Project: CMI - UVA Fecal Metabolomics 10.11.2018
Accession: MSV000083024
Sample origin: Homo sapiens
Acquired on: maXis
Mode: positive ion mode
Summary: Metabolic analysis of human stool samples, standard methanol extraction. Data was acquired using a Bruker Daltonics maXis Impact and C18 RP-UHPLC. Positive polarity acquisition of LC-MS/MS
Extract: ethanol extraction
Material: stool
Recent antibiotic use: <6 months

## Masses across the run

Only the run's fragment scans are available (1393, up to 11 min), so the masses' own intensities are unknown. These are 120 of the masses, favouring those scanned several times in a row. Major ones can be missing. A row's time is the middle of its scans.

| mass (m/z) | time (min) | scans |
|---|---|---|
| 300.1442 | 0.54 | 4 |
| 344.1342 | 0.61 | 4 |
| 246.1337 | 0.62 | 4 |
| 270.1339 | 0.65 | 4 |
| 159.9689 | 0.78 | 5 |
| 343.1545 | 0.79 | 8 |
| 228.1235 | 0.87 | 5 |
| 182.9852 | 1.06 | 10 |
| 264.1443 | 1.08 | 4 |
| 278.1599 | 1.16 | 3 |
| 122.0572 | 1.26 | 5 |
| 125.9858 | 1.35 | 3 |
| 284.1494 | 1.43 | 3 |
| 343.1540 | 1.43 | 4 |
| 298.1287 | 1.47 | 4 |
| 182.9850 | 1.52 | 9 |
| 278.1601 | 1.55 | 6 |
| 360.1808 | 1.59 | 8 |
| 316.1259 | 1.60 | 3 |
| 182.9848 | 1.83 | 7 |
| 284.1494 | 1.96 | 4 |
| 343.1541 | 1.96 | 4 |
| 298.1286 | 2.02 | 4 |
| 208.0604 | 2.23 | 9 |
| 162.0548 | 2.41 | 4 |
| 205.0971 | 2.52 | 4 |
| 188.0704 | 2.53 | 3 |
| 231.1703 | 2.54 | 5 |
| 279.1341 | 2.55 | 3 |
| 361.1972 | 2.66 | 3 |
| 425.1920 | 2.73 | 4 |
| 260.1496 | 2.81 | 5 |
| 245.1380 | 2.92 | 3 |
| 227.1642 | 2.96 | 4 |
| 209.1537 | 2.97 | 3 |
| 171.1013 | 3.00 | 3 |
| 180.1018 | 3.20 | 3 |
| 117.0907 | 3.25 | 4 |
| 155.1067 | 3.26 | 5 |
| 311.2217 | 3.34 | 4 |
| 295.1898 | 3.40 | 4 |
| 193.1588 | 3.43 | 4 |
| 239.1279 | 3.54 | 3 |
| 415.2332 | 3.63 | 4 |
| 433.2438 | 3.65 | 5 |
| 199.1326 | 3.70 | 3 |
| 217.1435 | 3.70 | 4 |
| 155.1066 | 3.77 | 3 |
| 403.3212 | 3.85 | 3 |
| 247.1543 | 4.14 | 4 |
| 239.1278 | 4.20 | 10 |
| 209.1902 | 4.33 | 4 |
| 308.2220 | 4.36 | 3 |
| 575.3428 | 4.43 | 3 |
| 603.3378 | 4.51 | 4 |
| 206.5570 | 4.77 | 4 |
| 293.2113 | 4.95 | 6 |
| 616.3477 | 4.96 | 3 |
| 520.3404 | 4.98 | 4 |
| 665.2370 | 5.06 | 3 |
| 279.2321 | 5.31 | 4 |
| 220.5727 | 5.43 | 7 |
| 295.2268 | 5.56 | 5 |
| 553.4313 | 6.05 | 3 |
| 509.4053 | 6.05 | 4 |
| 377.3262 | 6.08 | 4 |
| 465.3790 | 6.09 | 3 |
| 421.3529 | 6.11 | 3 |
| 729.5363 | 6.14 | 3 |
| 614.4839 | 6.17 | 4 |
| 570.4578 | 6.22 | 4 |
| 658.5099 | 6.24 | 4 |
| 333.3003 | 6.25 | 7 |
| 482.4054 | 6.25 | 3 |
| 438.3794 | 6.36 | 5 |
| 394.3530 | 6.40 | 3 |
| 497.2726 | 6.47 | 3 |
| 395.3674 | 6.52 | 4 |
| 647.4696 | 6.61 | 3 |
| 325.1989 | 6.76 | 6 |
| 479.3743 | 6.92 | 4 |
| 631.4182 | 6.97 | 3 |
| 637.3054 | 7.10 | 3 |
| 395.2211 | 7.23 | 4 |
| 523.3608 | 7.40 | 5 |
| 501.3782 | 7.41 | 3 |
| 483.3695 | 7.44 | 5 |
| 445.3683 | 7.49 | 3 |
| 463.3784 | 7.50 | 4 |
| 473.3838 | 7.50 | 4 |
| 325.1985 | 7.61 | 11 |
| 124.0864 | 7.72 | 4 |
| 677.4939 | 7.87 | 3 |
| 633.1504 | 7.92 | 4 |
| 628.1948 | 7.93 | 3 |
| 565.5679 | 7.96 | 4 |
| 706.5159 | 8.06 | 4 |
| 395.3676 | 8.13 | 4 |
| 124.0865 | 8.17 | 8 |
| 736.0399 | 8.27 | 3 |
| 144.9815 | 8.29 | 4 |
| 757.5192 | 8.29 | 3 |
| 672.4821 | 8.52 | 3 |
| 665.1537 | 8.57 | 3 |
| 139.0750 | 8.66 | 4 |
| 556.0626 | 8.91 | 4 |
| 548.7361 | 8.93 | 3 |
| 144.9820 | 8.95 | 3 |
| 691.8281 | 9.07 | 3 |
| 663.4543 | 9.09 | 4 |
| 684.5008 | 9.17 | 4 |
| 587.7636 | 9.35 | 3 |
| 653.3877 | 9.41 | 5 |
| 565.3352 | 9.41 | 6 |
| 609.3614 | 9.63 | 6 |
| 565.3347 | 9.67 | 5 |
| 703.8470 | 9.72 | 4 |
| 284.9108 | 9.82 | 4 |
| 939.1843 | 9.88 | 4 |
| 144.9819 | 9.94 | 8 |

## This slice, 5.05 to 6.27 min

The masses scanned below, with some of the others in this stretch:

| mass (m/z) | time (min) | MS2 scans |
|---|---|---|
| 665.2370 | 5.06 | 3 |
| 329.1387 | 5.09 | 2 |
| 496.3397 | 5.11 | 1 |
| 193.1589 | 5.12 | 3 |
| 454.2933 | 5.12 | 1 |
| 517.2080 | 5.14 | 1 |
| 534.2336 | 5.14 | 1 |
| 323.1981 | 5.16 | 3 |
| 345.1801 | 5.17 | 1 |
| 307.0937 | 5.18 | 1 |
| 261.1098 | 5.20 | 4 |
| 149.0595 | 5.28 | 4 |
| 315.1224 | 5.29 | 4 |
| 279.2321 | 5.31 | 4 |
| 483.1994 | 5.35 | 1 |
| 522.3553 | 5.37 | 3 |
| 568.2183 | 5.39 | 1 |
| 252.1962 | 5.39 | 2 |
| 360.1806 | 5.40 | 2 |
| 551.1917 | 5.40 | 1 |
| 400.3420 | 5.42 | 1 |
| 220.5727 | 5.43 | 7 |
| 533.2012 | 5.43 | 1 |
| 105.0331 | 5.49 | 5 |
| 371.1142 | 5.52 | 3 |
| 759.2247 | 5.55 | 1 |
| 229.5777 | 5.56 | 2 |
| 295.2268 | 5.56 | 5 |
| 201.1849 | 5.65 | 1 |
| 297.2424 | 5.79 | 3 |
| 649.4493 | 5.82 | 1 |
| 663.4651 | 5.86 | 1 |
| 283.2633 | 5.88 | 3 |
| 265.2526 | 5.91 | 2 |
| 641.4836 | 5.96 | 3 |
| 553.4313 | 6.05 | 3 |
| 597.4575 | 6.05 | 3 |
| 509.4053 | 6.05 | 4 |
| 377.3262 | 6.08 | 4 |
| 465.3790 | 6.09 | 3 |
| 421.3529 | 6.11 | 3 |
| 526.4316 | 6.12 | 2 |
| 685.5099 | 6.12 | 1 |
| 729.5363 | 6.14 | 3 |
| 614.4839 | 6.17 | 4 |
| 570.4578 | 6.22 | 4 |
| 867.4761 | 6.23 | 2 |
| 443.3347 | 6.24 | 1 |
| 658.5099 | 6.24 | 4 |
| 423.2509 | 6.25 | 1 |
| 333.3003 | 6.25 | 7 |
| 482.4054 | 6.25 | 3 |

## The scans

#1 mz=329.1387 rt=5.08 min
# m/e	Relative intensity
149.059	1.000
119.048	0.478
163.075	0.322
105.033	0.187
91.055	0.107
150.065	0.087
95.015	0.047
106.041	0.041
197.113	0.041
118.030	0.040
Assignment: Tentatively 2-(2-benzoyloxyethoxy)ethyl 4-methylbenzoate, Cc1ccc(C(=O)OCCOCCOC(=O)c2ccccc2)cc1 (C19H20O5, [M+H]+). (p = 0.57). Class: Benzene and substituted derivatives.
Annotated peaks:
91.055 C7H7+
105.033 C7H5O+
119.048 C8H7O+
149.059 C9H9O2+
163.075 C10H11O2+
Chance of each structure for C19H20O5 [M+H]+:
2-(2-benzoyloxyethoxy)ethyl 4-methylbenzoate, Cc1ccc(C(=O)OCCOCCOC(=O)c2ccccc2)cc1, p=0.57
not listed, p=0.43

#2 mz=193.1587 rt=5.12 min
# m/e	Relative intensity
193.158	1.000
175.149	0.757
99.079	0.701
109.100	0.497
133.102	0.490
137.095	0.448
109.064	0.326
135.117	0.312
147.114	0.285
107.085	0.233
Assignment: C13H21O+; most likely C13H20O as [M+H]+. No structure assigned. (p = 0.85).
Annotated peaks:
107.085 C8H11+ loss of C5H10O
109.064 C7H9O+ loss of C6H12
109.100 C8H13+ loss of C5H8O
133.102 C10H13+ loss of C3H8O
135.117 C10H15+ loss of C3H6O
137.095 C9H13O+ loss of C4H8
175.149 C13H19+ loss of H2O
193.158 precursor
Chance of each structure for C13H20O [M+H]+:
Ionone, CC(=O)C=CC1C(C)=CCCC1(C)C, p=0.17
Edulan II, CC1CC=C2C(C)(C)CC=CC2(C)O1, p=0.04
1-(2,4-dimethyl-1-prop-1-en-2-ylcyclohex-3-en-1-yl)ethanone, C=C(C)C1(C(C)=O)CCC(C)=CC1C, p=0.04
not listed, p=0.75

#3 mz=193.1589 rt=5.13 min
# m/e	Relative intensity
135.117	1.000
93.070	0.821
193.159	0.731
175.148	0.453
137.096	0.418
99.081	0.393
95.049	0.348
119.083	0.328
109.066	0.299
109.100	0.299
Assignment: C13H21O+; most likely C13H20O as [M+H]+. No structure assigned. (p = 0.79).
Annotated peaks:
93.070 C7H9+
95.049 C6H7O+ loss of C7H14
99.081 C6H11O+ loss of C7H10
109.100 C8H13+ loss of C5H8O
135.117 C10H15+ loss of C3H6O
137.096 C9H13O+ loss of C4H8
175.148 C13H19+ loss of H2O
193.159 precursor
Chance of each structure for C13H20O [M+H]+:
beta-ionone, CC(=O)C=CC1=C(C)CCCC1(C)C, p=0.25
Ionone, CC(=O)C=CC1C(C)=CCCC1(C)C, p=0.13
4-[(5R)-5,6,6-trimethylcyclohexen-1-yl]but-3-en-2-one, CC(=O)C=CC1=CCCC(C)C1(C)C, p=0.09
gamma-ionone, C=C1CCCC(C)(C)C1C=CC(C)=O, p=0.08
not listed, p=0.45

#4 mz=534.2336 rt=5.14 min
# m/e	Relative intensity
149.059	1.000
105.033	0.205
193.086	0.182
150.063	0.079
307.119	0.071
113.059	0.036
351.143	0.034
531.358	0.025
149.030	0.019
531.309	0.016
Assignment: C27H36NO10+; most likely C27H32O10 as [M+NH4]+. No structure assigned. (p = 0.92). Class: Benzene and substituted derivatives.
Annotated peaks:
105.033 C7H5O+
149.059 C9H9O2+
193.086 C11H13O3+
Chance of each structure for C27H32O10 [M+NH4]+:
O=C(CCCC(=O)OCCOCCOC(=O)c1ccccc1)OCCOCCOC(=O)c1ccccc1 (in silico), p=0.17
CC(CC(=O)OCCOCCOC(=O)c1ccccc1)C(=O)OCCOCCOC(=O)c1ccccc1 (in silico), p=0.03
not listed, p=0.80

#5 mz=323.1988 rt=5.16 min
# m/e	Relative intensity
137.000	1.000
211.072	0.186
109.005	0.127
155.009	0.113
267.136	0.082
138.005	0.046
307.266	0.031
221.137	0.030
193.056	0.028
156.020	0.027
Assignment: [M+H]+ of C15H31O5P, probably butyl 3-dibutoxyphosphorylpropanoate, CCCCOC(=O)CCP(=O)(OCCCC)OCCCC. (p = 0.70). Class: Organic phosphonic acids and derivatives.
Annotated peaks:
109.005 C2H6O3P+
137.000 C3H6O4P+
155.009 C3H8O5P+
211.072 C7H16O5P+
267.136 C11H24O5P+ loss of C4H8
Chance of each structure for C15H31O5P [M+H]+:
butyl 3-dibutoxyphosphorylpropanoate, CCCCOC(=O)CCP(=O)(OCCCC)OCCCC, p=0.70
not listed, p=0.30

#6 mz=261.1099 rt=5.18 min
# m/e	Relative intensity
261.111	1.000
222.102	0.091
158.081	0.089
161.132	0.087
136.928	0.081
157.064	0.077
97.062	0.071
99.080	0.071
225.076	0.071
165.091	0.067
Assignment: Best ion formula, uncertain: C13H18NaO4+. A better scan would help confirm this.

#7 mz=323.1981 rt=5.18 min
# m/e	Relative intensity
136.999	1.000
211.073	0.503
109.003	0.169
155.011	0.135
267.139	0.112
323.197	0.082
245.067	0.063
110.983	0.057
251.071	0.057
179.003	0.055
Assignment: C15H32O5P+; most likely C15H31O5P as [M+H]+. No structure assigned. A better scan would help confirm this. (p = 0.70).
Annotated peaks:
110.983 CH4O4P+
136.999 C3H6O4P+
211.073 C7H16O5P+
323.197 precursor

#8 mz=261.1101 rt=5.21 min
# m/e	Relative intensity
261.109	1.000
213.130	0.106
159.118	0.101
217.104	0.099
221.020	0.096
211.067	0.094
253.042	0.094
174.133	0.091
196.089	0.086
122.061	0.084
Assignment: Best ion formula, uncertain: C13H18NaO4+. A better scan would help confirm this.

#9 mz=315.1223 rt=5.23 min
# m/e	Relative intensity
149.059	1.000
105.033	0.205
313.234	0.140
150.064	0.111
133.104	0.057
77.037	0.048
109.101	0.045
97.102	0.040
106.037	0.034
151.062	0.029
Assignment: [M+H]+ of C18H18O5, probably Diethylene glycol dibenzoate, O=C(OCCOCCOC(=O)c1ccccc1)c1ccccc1. (p = 0.83).
Annotated peaks:
105.033 C7H5O+ benzoyl
109.101 C8H13+
149.059 C9H9O2+
Chance of each structure for C18H18O5 [M+H]+:
Diethylene glycol dibenzoate, O=C(OCCOCCOC(=O)c1ccccc1)c1ccccc1, p=0.83
not listed, p=0.17

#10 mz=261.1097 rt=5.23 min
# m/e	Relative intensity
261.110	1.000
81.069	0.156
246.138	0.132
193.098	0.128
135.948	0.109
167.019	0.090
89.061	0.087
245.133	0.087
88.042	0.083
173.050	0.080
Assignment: Best ion formula, uncertain: C13H18NaO4+. A better scan would help confirm this.

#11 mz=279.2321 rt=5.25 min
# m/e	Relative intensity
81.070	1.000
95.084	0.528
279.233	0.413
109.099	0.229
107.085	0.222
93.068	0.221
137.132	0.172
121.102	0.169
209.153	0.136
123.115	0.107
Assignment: Probably FA 18:3, C18H30O2, as [M+H]+. (p = 0.76).
Annotated peaks:
81.070 C6H9+
95.084 C7H11+
107.085 C8H11+
121.102 C9H13+
137.132 C10H17+
209.153 C13H21O2+ loss of C5H10
279.233 precursor

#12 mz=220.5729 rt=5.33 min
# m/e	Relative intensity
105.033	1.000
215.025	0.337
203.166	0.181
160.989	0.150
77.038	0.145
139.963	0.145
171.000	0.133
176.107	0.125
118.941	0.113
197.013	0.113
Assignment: No annotation.

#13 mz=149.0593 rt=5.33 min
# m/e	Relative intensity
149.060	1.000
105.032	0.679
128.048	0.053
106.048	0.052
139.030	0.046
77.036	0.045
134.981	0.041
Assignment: The ion is C9H9O2+. A better scan would help confirm this. (p = 0.97).
Annotated peaks:
105.032 C7H5O+ loss of C2H4O
149.060 precursor
Chance of each structure:
2-Hydroxyethyl benzoate, O=C(OCCO)c1ccccc1 as [M+H-H2O]+, p=0.22
Vinyl benzoate, C=COC(=O)c1ccccc1 as [M+H]+, p=0.15
not listed, p=0.63

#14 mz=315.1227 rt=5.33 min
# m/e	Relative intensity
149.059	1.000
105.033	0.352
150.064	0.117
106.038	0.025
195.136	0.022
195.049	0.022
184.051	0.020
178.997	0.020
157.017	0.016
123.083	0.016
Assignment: [M+H]+ of C18H18O5, probably Diethylene glycol dibenzoate, O=C(OCCOCCOC(=O)c1ccccc1)c1ccccc1. A better scan would help confirm this. (p = 0.87).
Annotated peaks:
105.033 C7H5O+ benzoyl
149.059 C9H9O2+
Chance of each structure for C18H18O5 [M+H]+:
Diethylene glycol dibenzoate, O=C(OCCOCCOC(=O)c1ccccc1)c1ccccc1, p=0.87
not listed, p=0.13

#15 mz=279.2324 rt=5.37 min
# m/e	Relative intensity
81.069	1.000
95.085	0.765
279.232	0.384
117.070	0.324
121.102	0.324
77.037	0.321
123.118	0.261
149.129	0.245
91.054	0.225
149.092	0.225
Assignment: Tentatively the lipid FA 18:3 (C18H30O2, [M+H]+).

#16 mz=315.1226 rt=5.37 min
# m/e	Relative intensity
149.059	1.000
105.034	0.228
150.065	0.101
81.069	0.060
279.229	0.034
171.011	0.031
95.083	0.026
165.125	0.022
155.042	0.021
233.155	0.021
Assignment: Tentatively Diethylene glycol dibenzoate, O=C(OCCOCCOC(=O)c1ccccc1)c1ccccc1 (C18H18O5, [M+H]+). (p = 0.68). Class: Benzene and substituted derivatives. A better scan would help confirm this.
Annotated peaks:
81.069 C6H9+
105.034 C7H5O+
149.059 C9H9O2+
Chance of each structure for C18H18O5 [M+H]+:
Diethylene glycol dibenzoate, O=C(OCCOCCOC(=O)c1ccccc1)c1ccccc1, p=0.68
not listed, p=0.32

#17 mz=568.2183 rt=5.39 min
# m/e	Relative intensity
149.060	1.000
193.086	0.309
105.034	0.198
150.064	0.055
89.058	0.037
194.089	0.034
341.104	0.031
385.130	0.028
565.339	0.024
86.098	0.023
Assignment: C30H34NO10+; most likely C30H30O10 as [M+NH4]+. No structure assigned. (p = 0.97).
Annotated peaks:
105.034 C7H5O+
149.060 C9H9O2+
193.086 C11H13O3+
Chance of each structure for C30H30O10 [M+NH4]+:
O=C(OCCOCCOC(=O)c1ccccc1C(=O)OCCOCCOC(=O)c1ccccc1)c1ccccc1 (in silico), p=0.19
not listed, p=0.81

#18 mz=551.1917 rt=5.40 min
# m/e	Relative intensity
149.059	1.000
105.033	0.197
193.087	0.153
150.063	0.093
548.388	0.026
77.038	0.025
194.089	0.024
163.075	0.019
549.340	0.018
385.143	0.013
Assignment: Comes out with scan 17, and the two masses fit one molecule, C30H30O10, as [M+NH4]+ there and [M+H]+ here. So this ion is probably C30H31O10+.
Annotated peaks:
105.033 C7H5O+
149.059 C9H9O2+

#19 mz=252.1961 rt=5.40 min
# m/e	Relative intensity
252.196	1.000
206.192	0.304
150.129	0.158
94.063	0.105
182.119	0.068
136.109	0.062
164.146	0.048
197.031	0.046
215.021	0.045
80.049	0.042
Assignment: The ion is C15H26NO2+.

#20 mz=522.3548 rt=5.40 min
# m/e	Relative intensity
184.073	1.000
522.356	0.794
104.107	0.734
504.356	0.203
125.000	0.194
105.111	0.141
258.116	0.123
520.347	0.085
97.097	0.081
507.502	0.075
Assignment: LPC 18:1, C26H52NO7P, [M+H]+; lysophosphatidylcholine by its class-specific fragments.
Annotated peaks:
104.107 C5H14NO+
125.000 C2H6O4P+
184.073 C5H15NO4P+
522.356 precursor

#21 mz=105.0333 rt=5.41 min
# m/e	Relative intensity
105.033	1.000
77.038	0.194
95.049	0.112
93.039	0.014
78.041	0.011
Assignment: The ion is C7H5O+. A better scan would help confirm this. (p = 0.93).
Annotated peaks:
77.038 C6H5+ loss of CO
105.033 precursor
Chance of each structure for C7H4O [M+H]+:
bicyclo[3.1.0]hexa-1,3,5-triene-2-carbaldehyde, O=Cc1ccc2cc1-2, p=0.11
bicyclo[2.2.1]hepta-1(6),3,5-trien-2-one, O=C1C=C2C=C=C1C2, p=0.06
hept-1-en-3,5-diyn-1-one, CC#CC#CC=C=O, p=0.05
not listed, p=0.78

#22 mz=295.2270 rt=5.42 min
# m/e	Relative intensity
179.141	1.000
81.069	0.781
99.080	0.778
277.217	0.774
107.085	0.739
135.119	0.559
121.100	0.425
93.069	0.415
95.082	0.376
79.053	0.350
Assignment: C18H31O3+; most likely C18H30O3 as [M+H]+. No structure assigned. Much of the strong signal is not assigned to this ion.

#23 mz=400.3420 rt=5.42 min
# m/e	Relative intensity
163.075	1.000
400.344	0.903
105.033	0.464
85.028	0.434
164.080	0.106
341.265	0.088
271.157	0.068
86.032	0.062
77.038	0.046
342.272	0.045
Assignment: [M+H]+ of CAR 16:0, C23H45NO4 (rule-based lipid annotation). The spectrum gives chain length, not branching or attachment site.
Annotated peaks:
77.038 C6H5+
85.028 C4H5O2+
105.033 C7H5O+
163.075 C10H11O2+
400.344 precursor

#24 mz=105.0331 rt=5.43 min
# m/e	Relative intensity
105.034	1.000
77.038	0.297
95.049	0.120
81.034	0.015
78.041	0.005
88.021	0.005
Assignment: The ion is C7H5O+. A better scan would help confirm this. (p = 0.90).
Annotated peaks:
77.038 C6H5+ loss of CO
105.034 precursor
Chance of each structure for C7H4O [M+H]+:
bicyclo[3.1.0]hexa-1,3,5-triene-2-carbaldehyde, O=Cc1ccc2cc1-2, p=0.11
bicyclo[2.2.1]hepta-1(6),3,5-trien-2-one, O=C1C=C2C=C=C1C2, p=0.06
hept-1-en-3,5-diyn-1-one, CC#CC#CC=C=O, p=0.05
not listed, p=0.78

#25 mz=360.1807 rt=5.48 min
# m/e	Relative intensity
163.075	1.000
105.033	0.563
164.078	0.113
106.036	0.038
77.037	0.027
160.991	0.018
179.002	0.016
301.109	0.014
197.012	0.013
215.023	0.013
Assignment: Likely Di(propylene glycol) dibenzoate, CC(COCC(C)OC(=O)c1ccccc1)OC(=O)c1ccccc1 or a close isomer (C20H22O5, [M+NH4]+). (p = 0.83). Class: Benzene and substituted derivatives.
Annotated peaks:
105.033 C7H5O+
163.075 C10H11O2+
Chance of each structure for C20H22O5 [M+NH4]+:
Di(propylene glycol) dibenzoate, CC(COCC(C)OC(=O)c1ccccc1)OC(=O)c1ccccc1, p=0.31
2-(2-benzoyloxypropoxy)propyl benzoate, CC(COC(=O)c1ccccc1)OCC(C)OC(=O)c1ccccc1, p=0.14
2-(1-benzoyloxypropan-2-yloxy)propyl benzoate, CC(COC(=O)c1ccccc1)OC(C)COC(=O)c1ccccc1, p=0.06
3-(3-benzoyloxypropoxy)propyl benzoate, O=C(OCCCOCCCOC(=O)c1ccccc1)c1ccccc1, p=0.04
not listed, p=0.45

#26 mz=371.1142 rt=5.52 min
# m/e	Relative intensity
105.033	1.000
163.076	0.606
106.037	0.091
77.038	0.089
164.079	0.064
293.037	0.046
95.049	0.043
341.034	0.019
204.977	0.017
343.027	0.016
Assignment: Low-mass fragments fit 77.038 C6H5+.

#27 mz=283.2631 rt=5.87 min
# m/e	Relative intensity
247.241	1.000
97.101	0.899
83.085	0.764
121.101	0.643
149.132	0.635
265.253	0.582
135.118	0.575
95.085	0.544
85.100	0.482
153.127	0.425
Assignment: The ion is C18H35O2+. (p = 1.00).
Annotated peaks:
83.085 C6H11+
85.100 C6H13+
95.085 C7H11+
97.101 C7H13+
121.101 C9H13+
135.118 C10H15+
149.132 C11H17+
153.127 C10H17O+
247.241 C18H31+ loss of 2 H2O
265.253 C18H33O+ loss of H2O

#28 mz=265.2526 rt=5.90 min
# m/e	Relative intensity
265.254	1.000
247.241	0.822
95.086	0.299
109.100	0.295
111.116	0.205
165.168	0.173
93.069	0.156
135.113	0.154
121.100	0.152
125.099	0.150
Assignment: The ion is C18H33O+. (p = 1.00).
Annotated peaks:
93.069 C7H9+
95.086 C7H11+
109.100 C8H13+
111.116 C8H15+
121.100 C9H13+
247.241 C18H31+ loss of H2O
265.254 precursor

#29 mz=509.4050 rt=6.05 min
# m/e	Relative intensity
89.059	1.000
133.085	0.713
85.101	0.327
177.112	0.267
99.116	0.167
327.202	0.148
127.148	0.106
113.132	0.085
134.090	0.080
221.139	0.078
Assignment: C27H57O8+; most likely C27H56O8 as [M+H]+. No structure assigned. (p = 0.98). Class: Organooxygen compounds.
Annotated peaks:
85.101 C6H13+
99.116 C7H15+
113.132 C8H17+
127.148 C9H19+
327.202 C14H31O8+
Chance of each structure for C27H56O8 [M+H]+:
CCCCCCCCCCCCCOCCOCCOCCOCCOCCOCCOCCO, p=0.13
CC(C)CCCCCCCCCCOCCOCCOCCOCCOCCOCCOCCO, p=0.09
not listed, p=0.78

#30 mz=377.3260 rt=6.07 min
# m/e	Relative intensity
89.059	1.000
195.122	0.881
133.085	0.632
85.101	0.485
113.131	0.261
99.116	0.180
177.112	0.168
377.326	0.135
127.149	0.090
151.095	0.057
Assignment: C21H45O5+; most likely C21H44O5 as [M+H]+. No structure assigned. (p = 0.99). Class: Organooxygen compounds.
Annotated peaks:
85.101 C6H13+
99.116 C7H15+
113.131 C8H17+
127.149 C9H19+
151.095 C6H15O4+
195.122 C8H19O5+
377.326 precursor
Chance of each structure for C21H44O5 [M+H]+:
2-[2-[2-(2-tridecoxyethoxy)ethoxy]ethoxy]ethanol, CCCCCCCCCCCCCOCCOCCOCCOCCO, p=0.43
2-[2-[2-[2-(11-methyldodecoxy)ethoxy]ethoxy]ethoxy]ethanol, CC(C)CCCCCCCCCCOCCOCCOCCOCCO, p=0.05
not listed, p=0.52

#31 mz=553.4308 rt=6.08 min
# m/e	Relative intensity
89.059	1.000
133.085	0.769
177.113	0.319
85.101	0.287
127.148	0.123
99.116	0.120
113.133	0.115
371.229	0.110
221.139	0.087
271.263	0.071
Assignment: C29H61O9+; most likely C29H60O9 as [M+H]+. No structure assigned. (p = 0.95). Class: Organooxygen compounds.
Annotated peaks:
85.101 C6H13+
89.059 C4H9O2+
99.116 C7H15+
113.133 C8H17+
127.148 C9H19+
133.085 C6H13O3+
177.113 C8H17O4+
221.139 C10H21O5+
271.263 C17H35O2+
371.229 C16H35O9+
Chance of each structure for C29H60O9 [M+H]+:
CCCCCCCCCCCCCOCCOCCOCCOCCOCCOCCOCCOCCO, p=0.36
CC(C)CCCCCCCCCCOCCOCCOCCOCCOCCOCCOCCOCCO, p=0.05
not listed, p=0.59

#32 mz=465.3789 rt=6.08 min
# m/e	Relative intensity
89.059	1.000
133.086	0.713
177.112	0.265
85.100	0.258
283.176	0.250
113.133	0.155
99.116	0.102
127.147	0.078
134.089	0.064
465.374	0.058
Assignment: C25H53O7+; most likely C25H52O7 as [M+H]+. No structure assigned. (p = 0.98). Class: Organooxygen compounds.
Annotated peaks:
85.100 C6H13+
99.116 C7H15+
113.133 C8H17+
127.147 C9H19+
283.176 C12H27O7+
465.374 precursor

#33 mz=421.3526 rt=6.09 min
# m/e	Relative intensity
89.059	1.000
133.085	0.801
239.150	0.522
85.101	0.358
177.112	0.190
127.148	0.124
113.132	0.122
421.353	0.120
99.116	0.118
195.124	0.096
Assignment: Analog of Laureth-5 (CCCCCCCCCCCCOCCOCCOCCOCCOCCO); mass difference +14.0157, +CH2. 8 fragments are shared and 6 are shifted. That gives C23H48O6 ([M+H]+). Likely change: one more CH2 (methylated form or homolog). Treat the relationship as a lead only.
Annotated peaks:
85.101 C6H13+
99.116 C7H15+
113.132 C8H17+
127.148 C9H19+
195.124 C8H19O5+
239.150 C10H23O6+
421.353 precursor

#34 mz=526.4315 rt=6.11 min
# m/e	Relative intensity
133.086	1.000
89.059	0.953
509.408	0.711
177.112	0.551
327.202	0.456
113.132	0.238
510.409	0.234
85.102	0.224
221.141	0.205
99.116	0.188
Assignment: Appears at about the same time as scan 29, and together they fit one molecule, C27H56O8, as [M+H]+ there and [M+NH4]+ here. That would make the ion C27H60NO8+.
Annotated peaks:
85.102 C6H13+
99.116 C7H15+
113.132 C8H17+
327.202 C14H31O8+

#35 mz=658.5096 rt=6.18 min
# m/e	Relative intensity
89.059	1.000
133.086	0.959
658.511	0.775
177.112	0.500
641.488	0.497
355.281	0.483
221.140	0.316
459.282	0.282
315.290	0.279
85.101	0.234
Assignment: The ion is C33H72NO11+. (p = 0.99). Class: Organooxygen compounds.
Annotated peaks:
85.101 C6H13+
89.059 C4H9O2+
133.086 C6H13O3+
177.112 C8H17O4+
221.140 C13H19NO2+•
315.290 C19H39O3+
355.281 C21H39O4+
459.282 C20H43O11+
658.511 precursor

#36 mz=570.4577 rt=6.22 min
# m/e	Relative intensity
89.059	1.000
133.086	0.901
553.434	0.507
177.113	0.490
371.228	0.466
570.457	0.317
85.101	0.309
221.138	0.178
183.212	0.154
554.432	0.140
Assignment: C29H64NO9+; most likely C29H60O9 as [M+NH4]+. No structure assigned. (p = 0.94). Class: Organooxygen compounds.
Annotated peaks:
85.101 C6H13+
89.059 C4H9O2+
133.086 C6H13O3+
177.113 C8H17O4+
221.138 C10H21O5+
371.228 C16H35O9+
570.457 precursor
Chance of each structure for C29H60O9 [M+NH4]+:
CCCCCCCCCCCCCOCCOCCOCCOCCOCCOCCOCCOCCO, p=0.33
CC(C)CCCCCCCCCCOCCOCCOCCOCCOCCOCCOCCOCCO, p=0.07
not listed, p=0.60

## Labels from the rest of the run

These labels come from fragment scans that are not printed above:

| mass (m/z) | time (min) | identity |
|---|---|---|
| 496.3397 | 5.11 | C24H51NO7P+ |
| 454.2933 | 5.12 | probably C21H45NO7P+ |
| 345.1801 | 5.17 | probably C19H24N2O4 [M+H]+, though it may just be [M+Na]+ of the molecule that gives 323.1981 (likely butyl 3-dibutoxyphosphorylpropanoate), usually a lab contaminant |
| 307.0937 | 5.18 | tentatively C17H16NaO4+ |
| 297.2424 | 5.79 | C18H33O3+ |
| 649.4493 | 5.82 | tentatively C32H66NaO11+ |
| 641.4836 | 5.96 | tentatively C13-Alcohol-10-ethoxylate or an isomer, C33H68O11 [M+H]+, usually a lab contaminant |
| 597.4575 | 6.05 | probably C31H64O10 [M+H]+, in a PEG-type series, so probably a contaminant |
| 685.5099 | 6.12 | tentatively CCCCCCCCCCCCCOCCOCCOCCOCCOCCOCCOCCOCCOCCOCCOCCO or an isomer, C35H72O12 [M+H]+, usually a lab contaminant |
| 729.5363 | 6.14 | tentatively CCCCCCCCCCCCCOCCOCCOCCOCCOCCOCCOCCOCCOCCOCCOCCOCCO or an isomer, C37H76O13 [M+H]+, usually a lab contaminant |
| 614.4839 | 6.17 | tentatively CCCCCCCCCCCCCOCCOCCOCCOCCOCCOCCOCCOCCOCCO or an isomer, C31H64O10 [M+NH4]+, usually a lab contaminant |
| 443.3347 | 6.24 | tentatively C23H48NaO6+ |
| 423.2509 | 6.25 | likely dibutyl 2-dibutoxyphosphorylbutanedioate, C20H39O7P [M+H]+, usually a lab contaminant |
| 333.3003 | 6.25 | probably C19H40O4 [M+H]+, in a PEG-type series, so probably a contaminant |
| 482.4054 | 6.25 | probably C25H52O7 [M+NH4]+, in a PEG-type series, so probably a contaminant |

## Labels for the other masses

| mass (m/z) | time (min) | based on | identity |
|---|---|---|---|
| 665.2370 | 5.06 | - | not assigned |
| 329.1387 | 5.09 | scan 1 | tentatively 2-(2-benzoyloxyethoxy)ethyl 4-methylbenzoate, C19H20O5 [M+H]+, usually a lab contaminant |
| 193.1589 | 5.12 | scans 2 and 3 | probably C13H20O [M+H]+ |
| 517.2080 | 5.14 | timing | probably [M+H]+ of the molecule that gives 534.2336 (C27H32O10) |
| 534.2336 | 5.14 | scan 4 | probably C27H32O10 [M+NH4]+ |
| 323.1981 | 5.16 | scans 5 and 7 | likely butyl 3-dibutoxyphosphorylpropanoate, C15H31O5P [M+H]+, usually a lab contaminant |
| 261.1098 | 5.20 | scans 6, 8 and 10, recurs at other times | tentatively C13H18NaO4+ (perhaps background, or a peak's tail) |
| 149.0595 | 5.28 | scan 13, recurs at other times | probably C9H9O2+ (perhaps background, or a peak's tail) |
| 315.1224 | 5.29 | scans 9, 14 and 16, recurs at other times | likely Diethylene glycol dibenzoate, C18H18O5 [M+H]+, usually a lab contaminant (perhaps background, or a peak's tail) |
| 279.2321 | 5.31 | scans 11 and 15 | likely FA 18:3, C18H30O2 [M+H]+ |
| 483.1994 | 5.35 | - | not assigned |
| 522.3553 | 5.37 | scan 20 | LPC 18:1, C26H52NO7P [M+H]+ |
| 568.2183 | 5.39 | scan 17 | probably C30H30O10 [M+NH4]+ |
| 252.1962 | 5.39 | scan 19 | probably C15H26NO2+ |
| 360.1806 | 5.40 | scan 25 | likely Di(propylene glycol) dibenzoate or an isomer, C20H22O5 [M+NH4]+, usually a lab contaminant |
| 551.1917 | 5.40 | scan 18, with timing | probably [M+H]+ of the molecule that gives 568.2183 (C30H30O10) |
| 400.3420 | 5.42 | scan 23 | CAR 16:0, C23H45NO4 [M+H]+ |
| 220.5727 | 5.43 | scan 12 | not assigned |
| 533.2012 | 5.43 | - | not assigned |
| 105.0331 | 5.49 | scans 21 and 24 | probably C7H5O+ |
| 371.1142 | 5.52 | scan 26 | not assigned |
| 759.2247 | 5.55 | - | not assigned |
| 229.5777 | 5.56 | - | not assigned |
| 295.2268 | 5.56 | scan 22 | probably C18H30O3 [M+H]+ (the spectrum may be mixed) |
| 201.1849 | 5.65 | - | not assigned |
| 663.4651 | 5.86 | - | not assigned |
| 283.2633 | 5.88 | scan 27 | C18H35O2+ |
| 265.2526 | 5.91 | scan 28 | C18H33O+ |
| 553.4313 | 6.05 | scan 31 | probably C29H60O9 [M+H]+, in a PEG-type series, so probably a contaminant |
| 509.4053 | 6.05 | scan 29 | probably C27H56O8 [M+H]+, in a PEG-type series, so probably a contaminant |
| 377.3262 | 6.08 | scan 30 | probably C21H44O5 [M+H]+, in a PEG-type series, so probably a contaminant |
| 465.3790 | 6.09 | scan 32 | probably C25H52O7 [M+H]+, in a PEG-type series, so probably a contaminant |
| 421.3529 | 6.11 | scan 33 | probably C23H48O6 [M+H]+, in a PEG-type series, so probably a contaminant |
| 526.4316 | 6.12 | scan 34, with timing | probably [M+NH4]+ of the molecule that gives 509.4053 (C27H56O8), in a PEG-type series, so probably a contaminant |
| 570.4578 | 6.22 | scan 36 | probably C29H60O9 [M+NH4]+, in a PEG-type series, so probably a contaminant |
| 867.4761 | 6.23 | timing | probably [2M+Na]+ of the molecule that gives 423.2509 (likely dibutyl 2-dibutoxyphosphorylbutanedioate), usually a lab contaminant |
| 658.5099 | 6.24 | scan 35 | C33H72NO11+, in a PEG-type series, so probably a contaminant |

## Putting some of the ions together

- At 5.14 min, 2 masses probably come from one molecule, C27H32O10: 534.2336 [M+NH4]+ and 517.2080 [M+H]+.
- At 5.39 min, 2 masses probably come from one molecule, C30H30O10: 568.2183 [M+NH4]+ and 551.1917 [M+H]+.
- At 6.05 min, 2 masses probably come from one molecule, C27H56O8, in a PEG-type series, so probably a contaminant: 509.4053 [M+H]+ and 526.4316 [M+NH4]+.
- At 6.25 min, 2 masses probably come from one molecule, likely dibutyl 2-dibutoxyphosphorylbutanedioate (C20H39O7P), usually a lab contaminant: 423.2509 [M+H]+ and 867.4761 [2M+Na]+.